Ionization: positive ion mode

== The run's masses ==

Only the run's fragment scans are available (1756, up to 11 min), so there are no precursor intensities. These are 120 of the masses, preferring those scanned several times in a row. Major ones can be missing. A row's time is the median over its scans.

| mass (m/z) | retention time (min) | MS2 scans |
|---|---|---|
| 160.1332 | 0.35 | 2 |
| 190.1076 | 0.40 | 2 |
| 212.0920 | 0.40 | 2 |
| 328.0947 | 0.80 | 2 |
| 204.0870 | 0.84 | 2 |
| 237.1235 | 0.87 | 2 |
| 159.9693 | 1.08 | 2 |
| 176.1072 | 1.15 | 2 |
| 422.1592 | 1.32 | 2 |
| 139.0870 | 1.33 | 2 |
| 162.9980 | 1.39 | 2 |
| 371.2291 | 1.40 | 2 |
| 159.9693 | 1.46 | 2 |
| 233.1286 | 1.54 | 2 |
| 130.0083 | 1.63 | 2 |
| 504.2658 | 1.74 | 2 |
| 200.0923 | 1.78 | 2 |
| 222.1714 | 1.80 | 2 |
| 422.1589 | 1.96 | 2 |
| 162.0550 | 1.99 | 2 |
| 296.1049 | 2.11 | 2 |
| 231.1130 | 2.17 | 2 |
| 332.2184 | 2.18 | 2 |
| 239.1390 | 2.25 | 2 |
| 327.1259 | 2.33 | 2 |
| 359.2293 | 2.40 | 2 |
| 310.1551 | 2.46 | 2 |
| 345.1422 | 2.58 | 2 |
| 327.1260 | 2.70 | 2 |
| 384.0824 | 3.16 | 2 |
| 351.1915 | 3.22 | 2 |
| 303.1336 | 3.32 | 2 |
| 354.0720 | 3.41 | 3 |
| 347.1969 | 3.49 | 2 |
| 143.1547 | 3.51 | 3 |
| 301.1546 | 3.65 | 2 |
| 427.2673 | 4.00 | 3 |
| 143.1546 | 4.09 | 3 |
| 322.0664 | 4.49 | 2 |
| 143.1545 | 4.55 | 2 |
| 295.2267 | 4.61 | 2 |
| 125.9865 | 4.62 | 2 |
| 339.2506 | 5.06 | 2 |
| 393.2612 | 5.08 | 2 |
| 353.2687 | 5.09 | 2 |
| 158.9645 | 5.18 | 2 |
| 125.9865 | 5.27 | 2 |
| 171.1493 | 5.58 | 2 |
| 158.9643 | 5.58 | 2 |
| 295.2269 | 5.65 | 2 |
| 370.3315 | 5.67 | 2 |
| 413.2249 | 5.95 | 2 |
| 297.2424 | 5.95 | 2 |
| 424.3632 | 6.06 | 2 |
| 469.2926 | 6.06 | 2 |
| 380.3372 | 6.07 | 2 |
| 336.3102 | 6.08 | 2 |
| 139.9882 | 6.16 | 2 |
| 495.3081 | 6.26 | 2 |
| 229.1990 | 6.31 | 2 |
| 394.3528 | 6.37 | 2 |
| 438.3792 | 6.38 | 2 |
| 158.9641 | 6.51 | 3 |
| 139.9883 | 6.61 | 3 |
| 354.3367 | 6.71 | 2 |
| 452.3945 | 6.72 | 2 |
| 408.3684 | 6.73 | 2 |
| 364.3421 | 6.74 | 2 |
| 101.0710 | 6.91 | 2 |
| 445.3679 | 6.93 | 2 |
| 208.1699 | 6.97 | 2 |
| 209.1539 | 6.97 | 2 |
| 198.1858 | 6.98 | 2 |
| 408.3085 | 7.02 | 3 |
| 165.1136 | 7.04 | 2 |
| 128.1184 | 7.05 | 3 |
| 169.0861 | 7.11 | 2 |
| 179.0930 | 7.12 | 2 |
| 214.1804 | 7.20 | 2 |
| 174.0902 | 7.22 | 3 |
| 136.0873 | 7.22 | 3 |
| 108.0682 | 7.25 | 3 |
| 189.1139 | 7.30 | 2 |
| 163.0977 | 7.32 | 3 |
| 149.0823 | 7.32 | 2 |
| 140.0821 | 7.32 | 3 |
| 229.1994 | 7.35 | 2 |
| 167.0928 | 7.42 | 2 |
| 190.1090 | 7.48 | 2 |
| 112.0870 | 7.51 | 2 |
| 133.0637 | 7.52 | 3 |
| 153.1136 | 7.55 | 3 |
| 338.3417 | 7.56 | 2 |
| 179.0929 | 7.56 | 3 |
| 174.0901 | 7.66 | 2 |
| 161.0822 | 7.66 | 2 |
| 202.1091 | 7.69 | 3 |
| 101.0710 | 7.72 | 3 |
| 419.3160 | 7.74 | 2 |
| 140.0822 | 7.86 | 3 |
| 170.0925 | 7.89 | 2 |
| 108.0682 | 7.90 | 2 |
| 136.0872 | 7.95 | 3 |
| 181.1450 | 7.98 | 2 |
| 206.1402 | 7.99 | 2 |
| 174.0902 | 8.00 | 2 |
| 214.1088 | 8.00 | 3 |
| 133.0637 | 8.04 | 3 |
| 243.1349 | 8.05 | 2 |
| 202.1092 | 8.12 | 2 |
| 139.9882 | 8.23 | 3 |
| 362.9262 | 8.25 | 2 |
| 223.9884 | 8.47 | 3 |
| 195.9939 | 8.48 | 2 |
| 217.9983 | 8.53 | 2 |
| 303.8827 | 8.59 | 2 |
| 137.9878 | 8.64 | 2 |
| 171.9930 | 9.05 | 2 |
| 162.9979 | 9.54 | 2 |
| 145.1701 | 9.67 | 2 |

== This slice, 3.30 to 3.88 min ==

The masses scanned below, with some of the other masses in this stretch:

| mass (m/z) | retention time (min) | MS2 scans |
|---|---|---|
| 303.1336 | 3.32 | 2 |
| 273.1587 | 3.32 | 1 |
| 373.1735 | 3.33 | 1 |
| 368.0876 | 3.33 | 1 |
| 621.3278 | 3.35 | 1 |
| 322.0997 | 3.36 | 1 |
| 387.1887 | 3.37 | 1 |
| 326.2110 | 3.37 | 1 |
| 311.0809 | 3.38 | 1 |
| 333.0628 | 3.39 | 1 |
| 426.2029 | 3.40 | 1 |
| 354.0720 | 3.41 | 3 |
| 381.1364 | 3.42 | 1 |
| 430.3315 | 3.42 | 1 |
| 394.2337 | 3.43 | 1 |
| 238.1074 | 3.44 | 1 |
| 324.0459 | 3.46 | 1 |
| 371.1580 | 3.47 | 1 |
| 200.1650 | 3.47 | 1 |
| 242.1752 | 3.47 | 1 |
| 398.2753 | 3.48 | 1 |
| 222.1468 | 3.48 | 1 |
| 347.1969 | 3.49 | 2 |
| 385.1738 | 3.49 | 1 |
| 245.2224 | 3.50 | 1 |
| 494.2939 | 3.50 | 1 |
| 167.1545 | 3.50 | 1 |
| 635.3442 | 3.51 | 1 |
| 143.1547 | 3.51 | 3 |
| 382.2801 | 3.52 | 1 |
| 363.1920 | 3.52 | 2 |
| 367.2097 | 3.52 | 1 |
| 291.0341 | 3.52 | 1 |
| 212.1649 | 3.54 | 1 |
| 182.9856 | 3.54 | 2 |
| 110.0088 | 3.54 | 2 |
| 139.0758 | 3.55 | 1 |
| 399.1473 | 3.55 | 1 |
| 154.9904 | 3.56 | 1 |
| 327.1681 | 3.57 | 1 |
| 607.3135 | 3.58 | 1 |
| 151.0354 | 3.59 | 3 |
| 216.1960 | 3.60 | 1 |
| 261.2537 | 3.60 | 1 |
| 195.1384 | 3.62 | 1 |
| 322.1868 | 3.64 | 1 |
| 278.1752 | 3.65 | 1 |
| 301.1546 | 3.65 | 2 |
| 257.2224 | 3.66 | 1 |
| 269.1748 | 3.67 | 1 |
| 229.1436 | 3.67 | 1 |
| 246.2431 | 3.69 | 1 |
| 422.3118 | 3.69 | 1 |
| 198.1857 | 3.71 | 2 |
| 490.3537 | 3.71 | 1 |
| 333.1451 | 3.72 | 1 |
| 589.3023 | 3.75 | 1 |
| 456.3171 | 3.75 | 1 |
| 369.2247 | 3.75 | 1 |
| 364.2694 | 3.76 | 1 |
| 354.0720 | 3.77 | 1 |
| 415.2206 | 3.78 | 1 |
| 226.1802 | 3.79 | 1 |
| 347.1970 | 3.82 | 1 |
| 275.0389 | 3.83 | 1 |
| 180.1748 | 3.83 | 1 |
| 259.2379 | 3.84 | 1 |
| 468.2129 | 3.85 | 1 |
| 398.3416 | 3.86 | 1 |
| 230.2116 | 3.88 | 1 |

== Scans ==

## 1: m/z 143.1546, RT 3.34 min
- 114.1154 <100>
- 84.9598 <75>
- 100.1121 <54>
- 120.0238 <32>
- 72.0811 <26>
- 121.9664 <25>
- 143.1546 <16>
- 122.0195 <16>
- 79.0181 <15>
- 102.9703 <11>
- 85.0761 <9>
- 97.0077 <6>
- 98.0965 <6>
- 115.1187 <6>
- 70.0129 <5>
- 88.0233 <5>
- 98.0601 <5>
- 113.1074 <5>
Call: C8H19N2+; most likely C8H18N2 as [M+H]+. No structure assigned. (p = 0.74).
Peak assignments:
  72.0811: C4H10N+ (C4H9N lost)
  85.0761: C4H9N2+ (C4H10 lost)
  98.0965: C6H12N+ (C2H7N lost)
  100.1121: C6H14N+ (C2H5N lost)
  113.1074: C6H13N2+ (C2H6 lost)
  143.1546: precursor

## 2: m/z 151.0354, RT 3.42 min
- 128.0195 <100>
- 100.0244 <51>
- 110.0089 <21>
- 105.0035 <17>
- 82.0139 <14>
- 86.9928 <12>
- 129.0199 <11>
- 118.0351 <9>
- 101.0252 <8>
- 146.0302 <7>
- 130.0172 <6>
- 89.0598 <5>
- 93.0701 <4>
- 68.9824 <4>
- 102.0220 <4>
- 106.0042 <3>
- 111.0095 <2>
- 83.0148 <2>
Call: Probably not a sample metabolite as such: magnesium adduct ion, MgC5H7N2O2+. (p = 0.79)

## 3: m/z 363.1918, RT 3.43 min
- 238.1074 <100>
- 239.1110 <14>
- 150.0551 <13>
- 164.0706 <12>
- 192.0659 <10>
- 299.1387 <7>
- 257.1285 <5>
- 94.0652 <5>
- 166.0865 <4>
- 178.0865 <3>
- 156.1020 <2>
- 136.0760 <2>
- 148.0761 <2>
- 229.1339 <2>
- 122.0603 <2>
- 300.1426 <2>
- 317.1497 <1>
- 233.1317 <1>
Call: Ion formula probably C19H27N2O5+. (p = 0.51).
Peak assignments:
  94.0652: C6H8N+
  150.0551: C8H8NO2+
  164.0706: C9H10NO2+ (C10H17NO3 lost)
  166.0865: C9H12NO2+ (C10H15NO3 lost)
  192.0659: C10H10NO3+ (C9H17NO2 lost)
  238.1074: C12H16NO4+ (C7H11NO lost)
  257.1285: C15H17N2O2+ (C4H10O3 lost)
  299.1387: C17H19N2O3+

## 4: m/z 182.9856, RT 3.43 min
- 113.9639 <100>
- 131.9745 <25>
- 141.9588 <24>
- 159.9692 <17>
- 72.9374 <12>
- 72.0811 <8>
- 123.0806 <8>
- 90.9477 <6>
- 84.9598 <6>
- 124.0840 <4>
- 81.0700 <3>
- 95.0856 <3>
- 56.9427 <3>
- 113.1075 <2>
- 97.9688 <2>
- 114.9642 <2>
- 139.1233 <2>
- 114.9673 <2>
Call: Reads as inorganic or metal-containing ion. (p = 0.80)

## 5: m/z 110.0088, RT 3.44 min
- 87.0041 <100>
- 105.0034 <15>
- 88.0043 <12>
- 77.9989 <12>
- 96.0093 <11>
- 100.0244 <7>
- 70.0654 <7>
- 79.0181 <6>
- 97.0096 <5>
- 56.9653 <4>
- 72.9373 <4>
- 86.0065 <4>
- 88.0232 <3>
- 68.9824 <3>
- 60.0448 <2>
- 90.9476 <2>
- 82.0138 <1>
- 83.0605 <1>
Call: Probably not a sample metabolite as such: magnesium adduct ion, MgC3H4NO2+. (p = 0.94)

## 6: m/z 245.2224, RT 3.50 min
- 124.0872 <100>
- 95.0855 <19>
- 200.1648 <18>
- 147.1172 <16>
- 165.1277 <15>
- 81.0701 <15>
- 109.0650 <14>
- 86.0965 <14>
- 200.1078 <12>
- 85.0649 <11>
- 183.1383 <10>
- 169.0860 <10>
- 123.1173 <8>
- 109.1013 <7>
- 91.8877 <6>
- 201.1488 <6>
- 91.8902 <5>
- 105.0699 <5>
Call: Neutral losses: C2H7N to 200.1648. Low-mass fragments fit 109.1013 C8H13+, 95.0855 C7H11+, 86.0965 C5H12N+, 85.0649 C5H9O+, 81.0701 C6H9+. No confident formula. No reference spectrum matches.

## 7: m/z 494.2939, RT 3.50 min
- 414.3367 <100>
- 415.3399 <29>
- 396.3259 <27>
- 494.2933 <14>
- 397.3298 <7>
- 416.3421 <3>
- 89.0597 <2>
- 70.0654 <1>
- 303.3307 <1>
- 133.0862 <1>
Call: C27H44NO5S+; most likely C27H43NO5S as [M+H]+. No structure assigned. (p = 0.81).
Peak assignments:
  396.3259: C27H42NO+ (H2O4S lost)
  414.3367: C27H44NO2+ (SO3 lost)
  494.2933: precursor

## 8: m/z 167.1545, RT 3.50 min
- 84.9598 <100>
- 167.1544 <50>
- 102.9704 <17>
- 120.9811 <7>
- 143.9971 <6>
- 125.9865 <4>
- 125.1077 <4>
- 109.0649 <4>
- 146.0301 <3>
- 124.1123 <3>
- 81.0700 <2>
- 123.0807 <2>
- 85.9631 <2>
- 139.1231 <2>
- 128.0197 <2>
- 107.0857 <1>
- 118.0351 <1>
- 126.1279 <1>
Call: Ion formula probably C10H19N2+. May be an in-source fragment. Much of the strong signal is not assigned to this ion.

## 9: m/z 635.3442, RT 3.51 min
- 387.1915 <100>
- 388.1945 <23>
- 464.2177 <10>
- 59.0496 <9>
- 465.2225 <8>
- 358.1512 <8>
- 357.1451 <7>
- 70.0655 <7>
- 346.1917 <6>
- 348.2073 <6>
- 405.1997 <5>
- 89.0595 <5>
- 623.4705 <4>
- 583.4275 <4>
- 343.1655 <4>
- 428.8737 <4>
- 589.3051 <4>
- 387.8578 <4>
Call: Low-mass fragments fit 70.0655 C4H8N+, 59.0496 C3H7O+. No confident formula. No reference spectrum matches.

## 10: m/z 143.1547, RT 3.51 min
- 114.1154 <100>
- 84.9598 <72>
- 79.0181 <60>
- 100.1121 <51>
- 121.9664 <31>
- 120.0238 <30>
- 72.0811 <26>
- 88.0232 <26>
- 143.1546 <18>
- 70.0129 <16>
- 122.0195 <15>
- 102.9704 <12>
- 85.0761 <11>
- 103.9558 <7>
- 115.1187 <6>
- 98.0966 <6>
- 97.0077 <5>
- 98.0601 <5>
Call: C8H19N2+; most likely C8H18N2 as [M+H]+. No structure assigned. Much of the strong signal is not assigned to this ion.

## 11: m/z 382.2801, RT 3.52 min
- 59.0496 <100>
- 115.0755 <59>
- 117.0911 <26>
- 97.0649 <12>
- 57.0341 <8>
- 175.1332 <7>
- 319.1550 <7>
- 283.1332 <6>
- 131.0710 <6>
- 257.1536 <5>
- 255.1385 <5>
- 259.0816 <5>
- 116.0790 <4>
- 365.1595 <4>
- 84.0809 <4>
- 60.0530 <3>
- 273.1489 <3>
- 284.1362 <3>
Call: C18H40NO7+; most likely C18H36O7 as [M+NH4]+. No structure assigned. (p = 0.94). Likely class: Organooxygen compounds.
Peak assignments:
  57.0341: C3H5O+
  59.0496: C3H7O+
  97.0649: C6H9O+
  115.0755: C6H11O2+
  117.0911: C6H13O2+
  131.0710: C6H11O3+
  175.1332: C9H19O3+

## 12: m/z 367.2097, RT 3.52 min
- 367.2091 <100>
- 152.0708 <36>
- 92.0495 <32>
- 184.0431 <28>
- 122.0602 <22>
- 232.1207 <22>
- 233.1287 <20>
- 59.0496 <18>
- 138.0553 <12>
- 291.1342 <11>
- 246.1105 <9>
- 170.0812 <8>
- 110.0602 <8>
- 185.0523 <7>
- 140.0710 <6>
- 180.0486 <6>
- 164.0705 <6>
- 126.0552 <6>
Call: Low-mass fragments fit 152.0708 C8H10NO2+, 140.0710 C7H10NO2+, 138.0553 C7H8NO2+, 126.0552 C6H8NO2+, 122.0602 C7H8NO+, 110.0602 C6H8NO+, 92.0495 C6H6N+, 59.0496 C3H7O+. No confident formula. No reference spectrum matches.

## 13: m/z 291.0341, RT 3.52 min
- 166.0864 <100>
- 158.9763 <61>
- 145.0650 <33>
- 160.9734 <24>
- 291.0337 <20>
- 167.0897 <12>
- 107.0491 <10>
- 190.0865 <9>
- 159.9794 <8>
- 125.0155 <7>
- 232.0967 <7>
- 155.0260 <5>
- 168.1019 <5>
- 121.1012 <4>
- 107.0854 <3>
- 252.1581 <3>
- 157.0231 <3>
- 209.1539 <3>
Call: Ion formula probably C16H13Cl2O+. This scan alone may not settle the call. Much of the strong signal is not assigned to this ion.

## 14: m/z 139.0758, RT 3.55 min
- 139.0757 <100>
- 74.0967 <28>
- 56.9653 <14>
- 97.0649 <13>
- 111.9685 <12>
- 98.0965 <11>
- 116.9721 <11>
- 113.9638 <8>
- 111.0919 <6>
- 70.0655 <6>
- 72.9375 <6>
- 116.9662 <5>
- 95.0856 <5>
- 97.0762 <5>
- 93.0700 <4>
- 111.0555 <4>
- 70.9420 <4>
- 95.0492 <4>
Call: Neutral losses: C2H2O to 97.0649, CO2 to 95.0856, CH2O2 to 93.0700. Low-mass fragments fit 111.0555 C5H7N2O+, 97.0762 C5H9N2+, 97.0649 C6H9O+, 95.0856 C7H11+, 95.0492 C6H7O+, 93.0700 C7H9+, 74.0967 C4H12N+, 70.0655 C4H8N+. Possible markers: 70.0655 (proline immonium). No confident formula. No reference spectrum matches.

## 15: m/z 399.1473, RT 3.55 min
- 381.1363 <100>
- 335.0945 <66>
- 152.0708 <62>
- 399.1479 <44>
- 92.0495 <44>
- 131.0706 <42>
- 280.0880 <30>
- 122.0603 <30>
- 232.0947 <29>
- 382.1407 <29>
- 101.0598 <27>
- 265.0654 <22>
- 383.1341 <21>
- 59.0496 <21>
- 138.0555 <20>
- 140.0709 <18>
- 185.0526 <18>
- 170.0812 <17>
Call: Ion formula probably C22H24ClN2O3+. (p = 0.55).
Peak assignments:
  59.0496: C3H7O+
  92.0495: C6H6N+
  101.0598: C5H9O2+
  122.0603: C7H8NO+
  131.0706: C6H11O3+
  138.0555: C7H8NO2+
  140.0709: C7H10NO2+
  152.0708: C8H10NO2+
  170.0812: C8H12NO3+
  265.0654: C17H12ClN+•
  335.0945: C20H16ClN2O+
  381.1363: C22H22ClN2O2+ (H2O lost)
  399.1479: precursor

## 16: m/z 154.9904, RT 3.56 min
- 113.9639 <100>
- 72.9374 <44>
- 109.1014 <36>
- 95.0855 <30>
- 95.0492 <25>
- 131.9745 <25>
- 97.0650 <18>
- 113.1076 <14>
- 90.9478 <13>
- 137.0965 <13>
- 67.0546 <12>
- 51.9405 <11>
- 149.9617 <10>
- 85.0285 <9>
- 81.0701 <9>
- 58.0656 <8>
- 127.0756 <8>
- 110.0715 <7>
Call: Probably not a sample metabolite as such: iron adduct ion, FeC4H7N2O+. (p = 0.95)

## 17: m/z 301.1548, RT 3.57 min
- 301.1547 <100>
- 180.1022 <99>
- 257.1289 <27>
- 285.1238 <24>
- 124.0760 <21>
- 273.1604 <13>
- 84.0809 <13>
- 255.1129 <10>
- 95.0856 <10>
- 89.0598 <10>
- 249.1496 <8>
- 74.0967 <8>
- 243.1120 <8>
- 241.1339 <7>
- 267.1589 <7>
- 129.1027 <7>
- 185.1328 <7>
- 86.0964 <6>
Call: Composition C17H21N2O3+; not identified further. May be an in-source fragment. (p = 0.95).
Peak assignments:
  74.0967: C4H12N+
  84.0809: C5H10N+
  86.0964: C5H12N+
  95.0856: C7H11+
  124.0760: C7H10NO+ (C10H11NO2 lost)
  129.1027: C6H13N2O+ (C11H8O2 lost)
  180.1022: C10H14NO2+ (C7H7NO lost)
  185.1328: C14H17+ (C3H4N2O3 lost)
  241.1339: C15H17N2O+ (C2H4O2 lost)
  255.1129: C15H15N2O2+ (C2H6O lost)
  257.1289: C15H17N2O2+ (C2H4O lost)
  273.1604: C16H21N2O2+ (CO lost)
  285.1238: C16H17N2O3+ (CH4 lost)
  301.1547: precursor

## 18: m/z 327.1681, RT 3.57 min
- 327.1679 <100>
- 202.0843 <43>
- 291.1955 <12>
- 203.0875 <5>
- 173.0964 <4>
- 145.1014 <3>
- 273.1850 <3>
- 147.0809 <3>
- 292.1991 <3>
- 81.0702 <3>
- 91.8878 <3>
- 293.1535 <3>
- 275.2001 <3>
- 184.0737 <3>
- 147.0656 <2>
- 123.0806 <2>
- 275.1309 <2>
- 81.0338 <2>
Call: Ion formula probably C17H24N2NaO3+. (p = 0.55).
Peak assignments:
  81.0338: C5H5O+
  81.0702: C6H9+
  123.0806: C8H11O+
  145.1014: C11H13+ (C6H11N2NaO3 lost)
  147.0809: C10H11O+ (C7H13N2NaO2 lost)
  173.0964: C12H13O+ (C5H11N2NaO2 lost)
  202.0843: C10H13NNaO2+ (C7H11NO lost)
  327.1679: precursor

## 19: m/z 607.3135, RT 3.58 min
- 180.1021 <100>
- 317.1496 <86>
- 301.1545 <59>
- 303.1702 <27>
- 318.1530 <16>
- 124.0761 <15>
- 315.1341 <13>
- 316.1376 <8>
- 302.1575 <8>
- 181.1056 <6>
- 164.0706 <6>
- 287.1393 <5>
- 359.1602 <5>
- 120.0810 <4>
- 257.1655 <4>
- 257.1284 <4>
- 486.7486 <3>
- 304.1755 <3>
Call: C33H43N4O7+; most likely C33H42N4O7 as [M+H]+. No structure assigned. (p = 0.81). Likely class: Tetrapyrroles and derivatives.
Peak assignments:
  124.0761: C7H10NO+
  164.0706: C9H10NO2+
  180.1021: C10H14NO2+
  287.1393: C16H19N2O3+
  301.1545: C17H21N2O3+
  303.1702: C17H23N2O3+
  315.1341: C17H19N2O4+
  317.1496: C17H21N2O4+
  359.1602: C19H23N2O5+

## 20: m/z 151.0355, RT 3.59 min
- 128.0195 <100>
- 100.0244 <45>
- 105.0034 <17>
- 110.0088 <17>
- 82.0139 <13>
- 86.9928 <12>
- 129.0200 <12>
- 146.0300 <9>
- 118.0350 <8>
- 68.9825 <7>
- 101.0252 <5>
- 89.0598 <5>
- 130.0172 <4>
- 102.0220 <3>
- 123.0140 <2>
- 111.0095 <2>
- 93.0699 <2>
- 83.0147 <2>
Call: Probably not a sample metabolite as such: magnesium adduct ion, MgC5H7N2O2+. (p = 0.79)

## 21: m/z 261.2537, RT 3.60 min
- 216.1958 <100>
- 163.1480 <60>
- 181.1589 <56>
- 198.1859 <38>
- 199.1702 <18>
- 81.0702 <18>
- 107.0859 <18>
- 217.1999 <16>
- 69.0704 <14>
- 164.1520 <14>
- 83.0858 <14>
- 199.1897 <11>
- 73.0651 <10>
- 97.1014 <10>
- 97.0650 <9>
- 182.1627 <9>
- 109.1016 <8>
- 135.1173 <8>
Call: Ion formula probably C14H33N2O2+. (p = 0.53).
Peak assignments:
  69.0704: C5H9+
  73.0651: C4H9O+ (C10H24N2O lost)
  81.0702: C6H9+
  83.0858: C6H11+
  97.0650: C6H9O+
  97.1014: C7H13+
  107.0859: C8H11+
  109.1016: C8H13+
  135.1173: C10H15+
  198.1859: C12H24NO+
  216.1958: C12H26NO2+ (C2H7N lost)

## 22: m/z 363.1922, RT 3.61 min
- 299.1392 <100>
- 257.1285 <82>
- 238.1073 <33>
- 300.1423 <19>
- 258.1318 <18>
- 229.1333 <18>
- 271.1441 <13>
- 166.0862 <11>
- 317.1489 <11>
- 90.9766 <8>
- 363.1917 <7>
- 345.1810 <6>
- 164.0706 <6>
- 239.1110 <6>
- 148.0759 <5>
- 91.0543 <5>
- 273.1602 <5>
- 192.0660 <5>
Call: C19H27N2O5+; most likely C19H26N2O5 as [M+H]+. No structure assigned. This scan alone may not settle the call. (p = 0.78).
Peak assignments:
  91.0543: C7H7+
  148.0759: C9H10NO+
  164.0706: C9H10NO2+ (C10H17NO3 lost)
  166.0862: C9H12NO2+ (C10H15NO3 lost)
  192.0660: C10H10NO3+ (C9H17NO2 lost)
  229.1333: C14H17N2O+ (C5H10O4 lost)
  238.1073: C12H16NO4+ (C7H11NO lost)
  257.1285: C15H17N2O2+ (C4H10O3 lost)
  271.1441: C16H19N2O2+ (C3H8O3 lost)
  273.1602: C16H21N2O2+ (C3H6O3 lost)
  299.1392: C17H19N2O3+
  345.1810: C19H25N2O4+ (H2O lost)
  363.1917: precursor

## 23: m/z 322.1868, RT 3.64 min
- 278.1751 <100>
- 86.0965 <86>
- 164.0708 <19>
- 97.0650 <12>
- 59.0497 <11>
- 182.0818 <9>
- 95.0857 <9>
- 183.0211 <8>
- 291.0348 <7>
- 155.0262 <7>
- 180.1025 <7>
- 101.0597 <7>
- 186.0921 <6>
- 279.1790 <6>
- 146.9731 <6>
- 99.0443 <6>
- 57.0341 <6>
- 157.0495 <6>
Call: Ion formula probably C14H28NO7+. This scan alone may not settle the call. (p = 0.57).
Peak assignments:
  57.0341: C3H5O+
  59.0497: C3H7O+
  95.0857: C7H11+
  97.0650: C6H9O+
  99.0443: C5H7O2+
  101.0597: C5H9O2+
  157.0495: C7H9O4+
  164.0708: C9H10NO2+

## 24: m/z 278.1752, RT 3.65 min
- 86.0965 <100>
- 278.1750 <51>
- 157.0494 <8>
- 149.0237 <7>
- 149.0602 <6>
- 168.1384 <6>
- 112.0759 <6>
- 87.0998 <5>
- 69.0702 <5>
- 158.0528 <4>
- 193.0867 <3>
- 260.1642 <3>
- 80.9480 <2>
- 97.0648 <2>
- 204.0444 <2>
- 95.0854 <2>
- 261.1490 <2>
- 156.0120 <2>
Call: Composition C16H24NO3+; not identified further. (p = 1.00). Likely class: Piperidines.
Peak assignments:
  69.0702: C5H9+
  86.0965: C5H12N+ (C11H12O3 lost)
  112.0759: C6H10NO+ (C10H14O2 lost)
  149.0237: C8H5O3+ (C8H19N lost)
  149.0602: C9H9O2+ (C7H15NO lost)
  168.1384: C10H18NO+ (C6H6O2 lost)
  278.1750: precursor

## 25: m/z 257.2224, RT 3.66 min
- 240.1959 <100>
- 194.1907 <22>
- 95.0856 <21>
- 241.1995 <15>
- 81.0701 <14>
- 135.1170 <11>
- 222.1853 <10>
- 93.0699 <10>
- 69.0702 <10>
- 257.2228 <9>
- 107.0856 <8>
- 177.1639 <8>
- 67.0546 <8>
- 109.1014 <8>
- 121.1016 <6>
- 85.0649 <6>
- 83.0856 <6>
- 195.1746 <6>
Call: C14H29N2O2+; most likely C14H28N2O2 as [M+H]+. No structure assigned. (p = 0.76).
Peak assignments:
  67.0546: C5H7+ (C9H22N2O2 lost)
  69.0702: C5H9+ (C9H20N2O2 lost)
  81.0701: C6H9+ (C8H20N2O2 lost)
  83.0856: C6H11+ (C8H18N2O2 lost)
  85.0649: C5H9O+ (C9H20N2O lost)
  93.0699: C7H9+
  95.0856: C7H11+ (C7H18N2O2 lost)
  107.0856: C8H11+
  109.1014: C8H13+ (C6H16N2O2 lost)
  121.1016: C9H13+
  135.1170: C10H15+
  177.1639: C13H21+
  194.1907: C13H24N+ (CH5NO2 lost)
  195.1746: C13H23O+ (CH6N2O lost)
  222.1853: C14H24NO+ (H2O + NH3 lost)
  240.1959: C14H26NO2+ (NH3 lost)
  257.2228: precursor
Chance of each structure:
  tetradecanediamide, NC(=O)CCCCCCCCCCCCC(N)=O as [M+H]+ 0.44
  13-cyanotridecanoic acid, N#CCCCCCCCCCCCCC(=O)O as [M+NH4]+ 0.07
  none of these 0.49

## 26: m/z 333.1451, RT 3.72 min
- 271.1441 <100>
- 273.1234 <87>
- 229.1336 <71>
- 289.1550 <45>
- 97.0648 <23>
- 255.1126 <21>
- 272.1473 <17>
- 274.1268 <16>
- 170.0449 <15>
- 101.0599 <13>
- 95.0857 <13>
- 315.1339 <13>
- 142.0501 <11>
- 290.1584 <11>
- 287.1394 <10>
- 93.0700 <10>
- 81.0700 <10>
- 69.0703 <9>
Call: C17H21N2O5+; most likely C17H20N2O5 as [M+H]+. No structure assigned. (p = 0.95).
Peak assignments:
  69.0703: C5H9+
  81.0700: C6H9+
  93.0700: C7H9+
  95.0857: C7H11+
  97.0648: C6H9O+
  101.0599: C5H9O2+
  142.0501: C6H8NO3+ (C11H13NO2 lost)
  170.0449: C7H8NO4+ (C10H13NO lost)
  229.1336: C14H17N2O+ (C3H4O4 lost)
  255.1126: C15H15N2O2+ (C2H6O3 lost)
  271.1441: C16H19N2O2+ (CH2O3 lost)
  273.1234: C15H17N2O3+ (C2H4O2 lost)
  287.1394: C16H19N2O3+ (CH2O2 lost)
  289.1550: C16H21N2O3+ (CO2 lost)
  315.1339: C17H19N2O4+ (H2O lost)
Chance of each structure for C17H20N2O5 [M+H]+:
  CCC1=C(C)C(=O)NC1=Cc1[nH]c(C(=O)O)c(CCC(=O)O)c1C 0.11
  none of these 0.89

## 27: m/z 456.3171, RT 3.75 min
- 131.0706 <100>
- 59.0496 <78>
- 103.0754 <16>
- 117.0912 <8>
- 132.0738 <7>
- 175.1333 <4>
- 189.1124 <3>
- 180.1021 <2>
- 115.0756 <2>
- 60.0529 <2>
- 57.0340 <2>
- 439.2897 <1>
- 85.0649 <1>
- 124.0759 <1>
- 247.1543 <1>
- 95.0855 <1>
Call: C21H46NO9+; most likely C21H42O9 as [M+NH4]+. No structure assigned. (p = 0.99).
Peak assignments:
  59.0496: C3H7O+
  103.0754: C5H11O2+
  117.0912: C6H13O2+
  131.0706: C6H11O3+
Chance of each structure for C21H42O9 [M+NH4]+:
  CC(O)COC(C)COC(C)COC(C)COC(C)COC(C)COC(C)C(=O)O (in silico) 0.15
  CC(O)COC(C)COC(C)COC(C)COC(C)COC(C)COCCC(=O)O 0.05
  none of these 0.80

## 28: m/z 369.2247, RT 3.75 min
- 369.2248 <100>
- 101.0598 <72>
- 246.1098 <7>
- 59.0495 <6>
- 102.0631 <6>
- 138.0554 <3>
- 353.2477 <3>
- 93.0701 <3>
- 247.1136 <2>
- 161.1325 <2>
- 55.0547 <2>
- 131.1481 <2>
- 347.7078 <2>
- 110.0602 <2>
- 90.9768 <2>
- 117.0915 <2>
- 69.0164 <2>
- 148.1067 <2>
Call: C18H34NaO6+; most likely C18H34O6 as [M+Na]+. No structure assigned. Another ion of the same compound would help confirm this. (p = 0.92).
Peak assignments:
  59.0495: C3H7O+
  93.0701: C7H9+
  101.0598: C5H9O2+
  369.2248: precursor

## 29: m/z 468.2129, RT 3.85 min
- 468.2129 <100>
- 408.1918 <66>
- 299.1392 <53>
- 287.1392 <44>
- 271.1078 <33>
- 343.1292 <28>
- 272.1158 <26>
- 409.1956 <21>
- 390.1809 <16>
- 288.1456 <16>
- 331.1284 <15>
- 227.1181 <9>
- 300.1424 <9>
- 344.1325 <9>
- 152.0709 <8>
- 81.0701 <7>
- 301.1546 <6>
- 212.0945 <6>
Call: C25H30N3O6+; most likely C25H29N3O6 as [M+H]+. No structure assigned. (p = 0.93). Likely class: Tetrapyrroles and derivatives.
Peak assignments:
  81.0701: C6H9+
  152.0709: C8H10NO2+
  227.1181: C14H15N2O+
  271.1078: C15H15N2O3+ (C10H15NO3 lost)
  272.1158: C15H16N2O3+•
  287.1392: C16H19N2O3+ (C9H11NO3 lost)
  299.1392: C17H19N2O3+ (C8H11NO3 lost)
  301.1546: C17H21N2O3+ (C8H9NO3 lost)
  331.1284: C17H19N2O5+ (C8H11NO lost)
  343.1292: C18H19N2O5+ (C7H11NO lost)
  390.1809: C23H24N3O3+ (C2H6O3 lost)
  408.1918: C23H26N3O4+ (C2H4O2 lost)
  468.2129: precursor

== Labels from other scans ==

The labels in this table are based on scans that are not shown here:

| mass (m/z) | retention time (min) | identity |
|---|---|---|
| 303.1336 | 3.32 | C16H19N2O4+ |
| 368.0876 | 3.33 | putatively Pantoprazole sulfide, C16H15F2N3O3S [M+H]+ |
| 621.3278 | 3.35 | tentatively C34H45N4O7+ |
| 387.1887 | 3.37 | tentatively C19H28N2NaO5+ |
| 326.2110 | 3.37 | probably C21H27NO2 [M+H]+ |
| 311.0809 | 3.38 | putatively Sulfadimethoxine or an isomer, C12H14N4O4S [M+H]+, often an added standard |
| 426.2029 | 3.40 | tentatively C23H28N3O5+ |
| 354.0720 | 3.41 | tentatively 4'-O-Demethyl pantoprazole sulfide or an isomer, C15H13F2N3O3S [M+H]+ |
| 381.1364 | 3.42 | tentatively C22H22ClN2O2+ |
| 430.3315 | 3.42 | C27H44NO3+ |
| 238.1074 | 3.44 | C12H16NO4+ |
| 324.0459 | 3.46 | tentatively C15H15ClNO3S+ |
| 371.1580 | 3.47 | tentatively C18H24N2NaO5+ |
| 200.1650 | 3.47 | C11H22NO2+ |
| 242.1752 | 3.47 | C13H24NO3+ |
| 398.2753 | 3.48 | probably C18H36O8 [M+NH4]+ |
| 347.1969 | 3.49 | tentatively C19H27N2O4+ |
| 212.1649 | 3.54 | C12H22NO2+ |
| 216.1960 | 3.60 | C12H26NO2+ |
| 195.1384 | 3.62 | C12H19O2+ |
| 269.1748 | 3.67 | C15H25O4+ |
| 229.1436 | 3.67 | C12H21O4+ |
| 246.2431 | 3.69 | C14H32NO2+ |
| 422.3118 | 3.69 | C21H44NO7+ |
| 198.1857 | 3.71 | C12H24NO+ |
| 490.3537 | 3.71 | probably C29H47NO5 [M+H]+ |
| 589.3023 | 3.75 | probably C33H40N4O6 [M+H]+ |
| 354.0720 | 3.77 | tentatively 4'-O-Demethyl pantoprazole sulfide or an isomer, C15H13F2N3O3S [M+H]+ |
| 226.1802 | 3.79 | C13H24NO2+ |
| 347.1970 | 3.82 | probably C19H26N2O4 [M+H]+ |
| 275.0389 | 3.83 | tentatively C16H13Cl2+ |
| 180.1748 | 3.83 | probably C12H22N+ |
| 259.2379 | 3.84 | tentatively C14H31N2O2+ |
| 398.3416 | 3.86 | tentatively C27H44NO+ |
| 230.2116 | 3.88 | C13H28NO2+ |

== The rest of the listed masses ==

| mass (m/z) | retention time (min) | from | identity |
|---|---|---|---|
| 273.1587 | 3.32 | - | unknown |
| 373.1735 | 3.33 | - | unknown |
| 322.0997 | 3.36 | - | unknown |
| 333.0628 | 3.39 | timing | probably [M+Na]+ of the molecule that gives 311.0809 (putatively Sulfadimethoxine or an isomer), often an added standard |
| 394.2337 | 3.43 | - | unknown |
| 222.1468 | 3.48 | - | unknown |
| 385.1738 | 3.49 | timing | probably [M+Na]+ of the molecule that gives 363.1920 (C19H26N2O5) |
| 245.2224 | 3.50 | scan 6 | unknown |
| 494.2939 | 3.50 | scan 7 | probably C27H43NO5S [M+H]+ |
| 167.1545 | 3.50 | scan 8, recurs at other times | tentatively C10H19N2+ (the spectrum may be mixed) (perhaps background, or a peak's tail) |
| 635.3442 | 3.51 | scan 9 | unknown |
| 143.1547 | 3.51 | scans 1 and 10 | probably C8H18N2 [M+H]+ |
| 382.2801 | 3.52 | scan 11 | probably C18H36O7 [M+NH4]+ |
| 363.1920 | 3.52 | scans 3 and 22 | probably C19H26N2O5 [M+H]+ |
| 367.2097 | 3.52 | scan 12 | unknown |
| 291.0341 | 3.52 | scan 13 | tentatively C16H13Cl2O+ (the spectrum may be mixed) |
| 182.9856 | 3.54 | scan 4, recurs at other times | probably an inorganic or metal-containing ion (perhaps background, or a peak's tail) |
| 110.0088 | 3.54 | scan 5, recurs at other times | probably a magnesium adduct ion (perhaps background, or a peak's tail) |
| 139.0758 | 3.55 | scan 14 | unknown |
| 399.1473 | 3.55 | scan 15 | tentatively C22H24ClN2O3+ |
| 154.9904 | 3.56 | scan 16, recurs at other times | probably an iron adduct ion (perhaps background, or a peak's tail) |
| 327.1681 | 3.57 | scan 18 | tentatively C17H24N2NaO3+ |
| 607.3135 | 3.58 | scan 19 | probably C33H42N4O7 [M+H]+ |
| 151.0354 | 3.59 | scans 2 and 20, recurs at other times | probably a magnesium adduct ion (perhaps background, or a peak's tail) |
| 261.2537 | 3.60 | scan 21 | tentatively C14H33N2O2+ |
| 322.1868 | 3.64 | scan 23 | tentatively C14H28NO7+ |
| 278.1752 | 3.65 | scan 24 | C16H24NO3+ |
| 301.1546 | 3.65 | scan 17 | C17H21N2O3+ |
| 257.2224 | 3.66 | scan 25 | probably C14H28N2O2 [M+H]+ |
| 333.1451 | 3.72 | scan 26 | probably C17H20N2O5 [M+H]+ |
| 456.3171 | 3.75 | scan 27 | probably C21H42O9 [M+NH4]+ |
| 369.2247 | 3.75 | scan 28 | probably C18H34O6 [M+Na]+ |
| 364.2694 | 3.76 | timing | probably [M+NH4]+ of the molecule that gives 369.2247 (C18H34O6) |
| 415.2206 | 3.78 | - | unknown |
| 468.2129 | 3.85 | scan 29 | probably C25H29N3O6 [M+H]+ |

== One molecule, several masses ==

- At 3.38 min, 2 masses probably come from one molecule, putatively Sulfadimethoxine or an isomer (C12H14N4O4S), often an added standard: 311.0809 [M+H]+ and 333.0628 [M+Na]+.
- At 3.52 min, 2 masses probably come from one molecule, C19H26N2O5: 363.1920 [M+H]+ and 385.1738 [M+Na]+.
- At 3.75 min, 2 masses probably come from one molecule, C18H34O6: 369.2247 [M+Na]+ and 364.2694 [M+NH4]+.